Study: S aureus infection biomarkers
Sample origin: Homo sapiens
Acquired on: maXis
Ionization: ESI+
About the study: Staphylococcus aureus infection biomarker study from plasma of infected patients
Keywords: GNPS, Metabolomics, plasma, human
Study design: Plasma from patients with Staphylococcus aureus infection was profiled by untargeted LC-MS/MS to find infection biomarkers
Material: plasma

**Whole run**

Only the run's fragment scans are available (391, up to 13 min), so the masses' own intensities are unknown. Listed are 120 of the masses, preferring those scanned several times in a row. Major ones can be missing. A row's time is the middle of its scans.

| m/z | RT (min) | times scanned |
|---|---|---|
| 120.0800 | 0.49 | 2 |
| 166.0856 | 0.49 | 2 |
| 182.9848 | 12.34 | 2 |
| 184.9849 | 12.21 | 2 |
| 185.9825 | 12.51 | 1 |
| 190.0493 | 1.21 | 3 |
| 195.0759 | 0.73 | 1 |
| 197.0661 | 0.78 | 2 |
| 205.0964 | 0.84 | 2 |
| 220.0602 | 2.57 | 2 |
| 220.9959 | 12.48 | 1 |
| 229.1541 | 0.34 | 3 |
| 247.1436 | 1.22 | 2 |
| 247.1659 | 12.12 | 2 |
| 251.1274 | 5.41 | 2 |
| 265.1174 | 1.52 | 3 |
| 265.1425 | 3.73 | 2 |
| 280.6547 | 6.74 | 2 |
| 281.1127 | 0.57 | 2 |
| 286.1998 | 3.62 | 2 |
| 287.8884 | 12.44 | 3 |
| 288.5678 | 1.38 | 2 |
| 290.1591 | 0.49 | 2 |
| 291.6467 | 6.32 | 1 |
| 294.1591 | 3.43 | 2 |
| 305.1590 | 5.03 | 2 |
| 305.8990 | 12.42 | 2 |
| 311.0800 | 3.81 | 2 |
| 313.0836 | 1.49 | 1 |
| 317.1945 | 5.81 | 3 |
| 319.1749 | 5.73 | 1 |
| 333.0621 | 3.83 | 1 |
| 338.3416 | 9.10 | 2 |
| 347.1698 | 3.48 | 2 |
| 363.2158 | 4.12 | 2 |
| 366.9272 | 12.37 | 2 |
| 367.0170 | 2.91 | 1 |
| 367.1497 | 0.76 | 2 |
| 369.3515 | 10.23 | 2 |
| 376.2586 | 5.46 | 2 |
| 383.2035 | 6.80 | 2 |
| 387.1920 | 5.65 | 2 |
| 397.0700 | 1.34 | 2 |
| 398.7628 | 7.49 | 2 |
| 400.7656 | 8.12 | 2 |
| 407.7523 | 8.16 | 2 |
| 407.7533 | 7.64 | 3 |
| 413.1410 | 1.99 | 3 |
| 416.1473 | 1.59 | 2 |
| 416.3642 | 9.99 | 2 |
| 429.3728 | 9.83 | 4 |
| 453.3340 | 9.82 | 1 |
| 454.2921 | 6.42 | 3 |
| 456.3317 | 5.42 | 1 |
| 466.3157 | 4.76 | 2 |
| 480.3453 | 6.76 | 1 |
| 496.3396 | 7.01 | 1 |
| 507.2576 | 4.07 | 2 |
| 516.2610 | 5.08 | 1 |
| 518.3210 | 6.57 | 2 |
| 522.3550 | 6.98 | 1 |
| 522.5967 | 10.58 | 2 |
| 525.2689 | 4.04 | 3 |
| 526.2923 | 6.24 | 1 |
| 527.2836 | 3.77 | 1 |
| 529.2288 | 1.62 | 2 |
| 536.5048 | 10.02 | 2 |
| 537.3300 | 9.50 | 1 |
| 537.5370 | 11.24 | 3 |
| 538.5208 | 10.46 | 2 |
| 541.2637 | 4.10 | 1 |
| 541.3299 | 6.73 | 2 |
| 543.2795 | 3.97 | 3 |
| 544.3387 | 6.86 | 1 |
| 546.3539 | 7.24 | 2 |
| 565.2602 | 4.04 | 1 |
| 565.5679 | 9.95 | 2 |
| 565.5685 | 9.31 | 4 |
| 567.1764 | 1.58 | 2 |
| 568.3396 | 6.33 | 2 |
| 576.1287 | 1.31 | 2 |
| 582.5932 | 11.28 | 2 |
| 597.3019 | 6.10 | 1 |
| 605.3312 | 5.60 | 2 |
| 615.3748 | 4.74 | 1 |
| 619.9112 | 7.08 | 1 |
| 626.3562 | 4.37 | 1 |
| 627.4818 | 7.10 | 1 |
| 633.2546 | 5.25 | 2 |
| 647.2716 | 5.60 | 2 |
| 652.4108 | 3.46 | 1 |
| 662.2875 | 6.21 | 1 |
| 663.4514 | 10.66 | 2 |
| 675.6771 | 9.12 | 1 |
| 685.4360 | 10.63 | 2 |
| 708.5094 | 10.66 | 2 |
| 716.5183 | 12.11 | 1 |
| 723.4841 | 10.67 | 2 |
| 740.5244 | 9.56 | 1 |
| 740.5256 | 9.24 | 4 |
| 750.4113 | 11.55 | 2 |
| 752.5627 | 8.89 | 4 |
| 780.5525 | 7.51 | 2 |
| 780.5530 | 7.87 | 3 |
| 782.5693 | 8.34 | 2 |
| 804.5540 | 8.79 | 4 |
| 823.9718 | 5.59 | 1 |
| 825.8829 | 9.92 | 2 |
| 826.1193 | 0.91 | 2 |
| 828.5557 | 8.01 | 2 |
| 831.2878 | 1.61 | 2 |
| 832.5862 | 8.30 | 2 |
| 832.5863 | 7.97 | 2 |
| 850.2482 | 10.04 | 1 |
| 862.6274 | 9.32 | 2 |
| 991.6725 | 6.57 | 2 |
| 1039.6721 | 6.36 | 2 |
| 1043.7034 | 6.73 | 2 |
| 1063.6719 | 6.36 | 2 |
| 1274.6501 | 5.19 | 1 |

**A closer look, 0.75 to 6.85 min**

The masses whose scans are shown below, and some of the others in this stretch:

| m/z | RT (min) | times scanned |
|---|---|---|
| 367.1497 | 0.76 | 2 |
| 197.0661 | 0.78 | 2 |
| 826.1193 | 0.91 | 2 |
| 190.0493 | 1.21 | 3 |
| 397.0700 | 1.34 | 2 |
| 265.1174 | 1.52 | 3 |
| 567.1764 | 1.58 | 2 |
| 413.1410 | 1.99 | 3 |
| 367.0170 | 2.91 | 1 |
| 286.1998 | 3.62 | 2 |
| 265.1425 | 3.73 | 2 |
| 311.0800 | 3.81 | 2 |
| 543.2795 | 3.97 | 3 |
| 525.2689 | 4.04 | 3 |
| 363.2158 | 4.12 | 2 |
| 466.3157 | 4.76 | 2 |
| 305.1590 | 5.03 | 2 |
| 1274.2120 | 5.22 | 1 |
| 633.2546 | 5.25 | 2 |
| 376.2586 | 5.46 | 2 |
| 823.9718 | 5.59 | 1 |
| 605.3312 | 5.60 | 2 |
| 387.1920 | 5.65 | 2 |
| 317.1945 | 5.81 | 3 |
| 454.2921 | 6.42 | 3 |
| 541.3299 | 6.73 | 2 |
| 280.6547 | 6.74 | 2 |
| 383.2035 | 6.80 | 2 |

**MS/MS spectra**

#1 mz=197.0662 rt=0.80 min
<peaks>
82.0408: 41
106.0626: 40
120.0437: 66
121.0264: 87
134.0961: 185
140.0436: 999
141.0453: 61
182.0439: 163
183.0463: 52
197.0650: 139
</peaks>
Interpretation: The ion is C7H9N4O3+. A better scan would help confirm this. Much of the strong signal is not assigned to this ion.

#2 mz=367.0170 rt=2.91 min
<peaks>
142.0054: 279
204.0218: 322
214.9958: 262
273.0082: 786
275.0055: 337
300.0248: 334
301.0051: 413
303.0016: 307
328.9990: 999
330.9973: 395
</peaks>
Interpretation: Neutral losses: CH2O2 + H2O to 303.0016. No formula scored well. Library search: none.

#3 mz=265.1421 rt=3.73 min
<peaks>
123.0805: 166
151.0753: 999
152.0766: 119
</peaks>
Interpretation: Gamma-CEHC, C15H20O4, [M+H]+, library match (level 2). SMILES Cc1c(O)cc2c(c1C)OC(C)(CCC(=O)O)CC2 Stereochemistry is not determined.
Peaks:
  151.0753 = C9H11O2+
  123.0805 = C8H11O+

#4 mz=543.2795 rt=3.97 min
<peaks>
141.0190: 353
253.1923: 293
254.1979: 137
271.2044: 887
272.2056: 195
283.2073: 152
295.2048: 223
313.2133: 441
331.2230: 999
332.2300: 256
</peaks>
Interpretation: Likely formula C27H42O11 ([M+H]+, ion C27H43O11+). Estimated probability 0.90.
Peaks:
  331.2230 = C21H31O3+
  313.2133 = C21H29O2+
  295.2048 = C21H27O+
  271.2044 = C19H27O+
  253.1923 = C19H25+
Ranked candidates for C27H42O11 [M+H]+:
  CC12CCC(OC3OC(C(=O)O)C(O)C(O)C3O)CC1CCC1C2C(=O)CC2(C)C1CCC2(O)C(O)CO (0.16)
  Cortolone-3-glucuronide, CC12CC(OC3OC(C(=O)O)C(O)C(O)C3O)CCC1CCC1C2C(=O)CC2(C)C1CCC2(O)C(O)CO (0.07)
  CC12CCC(O)CC1CCC1C2C(O)CC2(C)C1CCC2(O)C(=O)COC1OC(C(=O)O)C(O)C(O)C1O (0.04)
  none of these (0.73)

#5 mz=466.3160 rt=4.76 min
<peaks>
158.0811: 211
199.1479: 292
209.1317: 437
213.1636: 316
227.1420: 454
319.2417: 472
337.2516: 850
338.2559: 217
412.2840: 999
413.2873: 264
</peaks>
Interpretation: C26H43NO6, seen as [M+H]+. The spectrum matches glycocholic acid, CC(CCC(=O)NCC(=O)O)C1CCC2C3C(O)CC4CC(O)CCC4(C)C3CC(O)C12C (MSI level 2).
Peaks:
  412.2840 = C26H38NO3+ (3 H2O lost)
  337.2516 = C24H33O+
  319.2417 = C24H31+
  227.1420 = C16H19O+
  213.1636 = C16H21+
  209.1317 = C16H17+
  199.1479 = C15H19+
  158.0811 = C7H12NO3+ (piece *C(C)CCC(=O)NCC(=O)O)

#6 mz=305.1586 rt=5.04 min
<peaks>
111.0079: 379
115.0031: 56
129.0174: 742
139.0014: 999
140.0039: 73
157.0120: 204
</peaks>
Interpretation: Likely formula C14H24O7 ([M+H]+, ion C14H25O7+). Estimated probability 0.99. Class: Carboxylic acids and derivatives.
Peaks:
  157.0120 = C6H5O5+
  129.0174 = C5H5O4+
  115.0031 = C4H3O4+
  111.0079 = C5H3O3+
Ranked candidates for C14H24O7 [M+H]+:
  CCCCOC(=O)CC(O)(CC(=O)OCC)C(=O)OCC (0.06)
  5-butoxy-3-butoxycarbonyl-3-hydroxy-5-oxopentanoic acid, CCCCOC(=O)CC(O)(CC(=O)O)C(=O)OCCCC (0.05)
  1,3-Dibutyl citrate, CCCCOC(=O)CC(O)(CC(=O)OCCCC)C(=O)O (0.05)
  none of these (0.84)

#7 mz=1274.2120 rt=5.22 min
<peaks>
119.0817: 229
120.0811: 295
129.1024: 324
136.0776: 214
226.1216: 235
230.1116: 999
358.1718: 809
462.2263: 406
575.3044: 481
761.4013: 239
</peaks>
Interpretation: Fragments with one fitting formula: 129.1024 C6H13N2O+, 120.0811 C8H10N+. No formula scored well. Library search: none.

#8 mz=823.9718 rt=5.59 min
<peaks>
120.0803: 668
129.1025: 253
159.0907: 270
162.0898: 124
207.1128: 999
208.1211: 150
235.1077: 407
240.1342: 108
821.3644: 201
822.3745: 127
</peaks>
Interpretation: Fragments with one fitting formula: 159.0907 C10H11N2+, 129.1025 C6H13N2O+, 120.0803 C8H10N+. No formula scored well. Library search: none.

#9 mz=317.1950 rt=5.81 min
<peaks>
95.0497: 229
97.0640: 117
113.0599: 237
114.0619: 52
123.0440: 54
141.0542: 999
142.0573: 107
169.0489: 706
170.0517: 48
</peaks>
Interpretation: Likely formula C16H28O6 ([M+H]+, ion C16H29O6+). Estimated probability 0.98.
Peaks:
  169.0489 = C8H9O4+
  141.0542 = C7H9O3+
  123.0440 = C7H7O2+
  113.0599 = C6H9O2+
  97.0640 = C6H9O+
  95.0497 = C6H7O+

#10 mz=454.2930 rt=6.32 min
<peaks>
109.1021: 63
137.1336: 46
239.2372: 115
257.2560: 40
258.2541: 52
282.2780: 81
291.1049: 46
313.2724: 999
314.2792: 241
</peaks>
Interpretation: Lipid: LPE 16:0 (C21H44NO7P, [M+H]+). The spectrum gives chain length, not branching or attachment site.
Peaks:
  313.2724 = C19H37O3+
  282.2780 = C18H36NO+
  239.2372 = C16H31O+

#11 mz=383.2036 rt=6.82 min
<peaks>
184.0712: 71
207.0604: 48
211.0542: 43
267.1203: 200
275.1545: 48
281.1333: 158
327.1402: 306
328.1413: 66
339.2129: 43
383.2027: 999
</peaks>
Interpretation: [M+Na]+ of C18H32O7; best candidate, uncertain: Tributyl citrate, CCCCOC(=O)CC(O)(CC(=O)OCCCC)C(=O)OCCCC. Estimated probability 0.64. Class: Carboxylic acids and derivatives.
Peaks:
  383.2027 = C18H32NaO7+ precursor
  339.2129 = C17H32NaO5+ (CO2 lost)
  327.1402 = C14H24NaO7+ (C4H8 lost)
  281.1333 = C13H22NaO5+
  267.1203 = C12H20NaO5+
  207.0604 = C9H12NaO4+
Ranked candidates for C18H32O7 [M+Na]+:
  Tributyl citrate, CCCCOC(=O)CC(O)(CC(=O)OCCCC)C(=O)OCCCC (0.64)
  tributan-2-yl 2-hydroxypropane-1,2,3-tricarboxylate, CCC(C)OC(=O)CC(O)(CC(=O)OC(C)CC)C(=O)OC(C)CC (0.06)
  C#CCOCCOCCOCCOCCOCCC(=O)OC(C)(C)C (0.05)
  none of these (0.25)

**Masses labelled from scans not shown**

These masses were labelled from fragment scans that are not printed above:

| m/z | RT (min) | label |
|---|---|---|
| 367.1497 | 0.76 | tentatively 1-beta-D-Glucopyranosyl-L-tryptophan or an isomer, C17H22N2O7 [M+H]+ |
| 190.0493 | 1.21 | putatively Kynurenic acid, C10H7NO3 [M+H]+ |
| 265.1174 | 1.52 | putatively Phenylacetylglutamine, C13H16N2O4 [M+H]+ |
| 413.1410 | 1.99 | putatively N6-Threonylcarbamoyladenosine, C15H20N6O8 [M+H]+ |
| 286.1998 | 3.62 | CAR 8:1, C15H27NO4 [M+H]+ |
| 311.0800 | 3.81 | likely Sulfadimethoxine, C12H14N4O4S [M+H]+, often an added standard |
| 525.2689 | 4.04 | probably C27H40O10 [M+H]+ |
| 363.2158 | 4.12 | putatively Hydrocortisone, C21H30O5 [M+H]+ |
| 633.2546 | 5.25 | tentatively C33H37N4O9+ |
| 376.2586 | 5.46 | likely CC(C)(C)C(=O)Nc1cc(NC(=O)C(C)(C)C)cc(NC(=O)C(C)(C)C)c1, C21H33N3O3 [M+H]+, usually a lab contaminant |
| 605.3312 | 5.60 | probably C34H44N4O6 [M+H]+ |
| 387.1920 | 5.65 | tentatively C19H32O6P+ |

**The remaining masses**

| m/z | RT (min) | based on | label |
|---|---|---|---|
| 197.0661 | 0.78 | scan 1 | probably C7H9N4O3+ (the spectrum may be mixed) |
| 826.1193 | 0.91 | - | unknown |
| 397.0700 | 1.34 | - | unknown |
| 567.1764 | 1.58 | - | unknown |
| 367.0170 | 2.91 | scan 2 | unknown |
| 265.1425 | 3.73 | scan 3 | putatively Gamma-CEHC, C15H20O4 [M+H]+ |
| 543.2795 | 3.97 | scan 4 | probably C27H42O11 [M+H]+ |
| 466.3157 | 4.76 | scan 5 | putatively glycocholic acid, C26H43NO6 [M+H]+ |
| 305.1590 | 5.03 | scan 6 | probably C14H24O7 [M+H]+ |
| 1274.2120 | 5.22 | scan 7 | unknown |
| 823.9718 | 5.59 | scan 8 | unknown |
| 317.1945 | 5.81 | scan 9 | probably C16H28O6 [M+H]+ |
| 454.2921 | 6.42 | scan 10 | LPE 16:0, C21H44NO7P [M+H]+ |
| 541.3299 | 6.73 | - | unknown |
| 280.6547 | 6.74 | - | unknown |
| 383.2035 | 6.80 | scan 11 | tentatively Tributyl citrate, C18H32O7 [M+Na]+, usually a lab contaminant |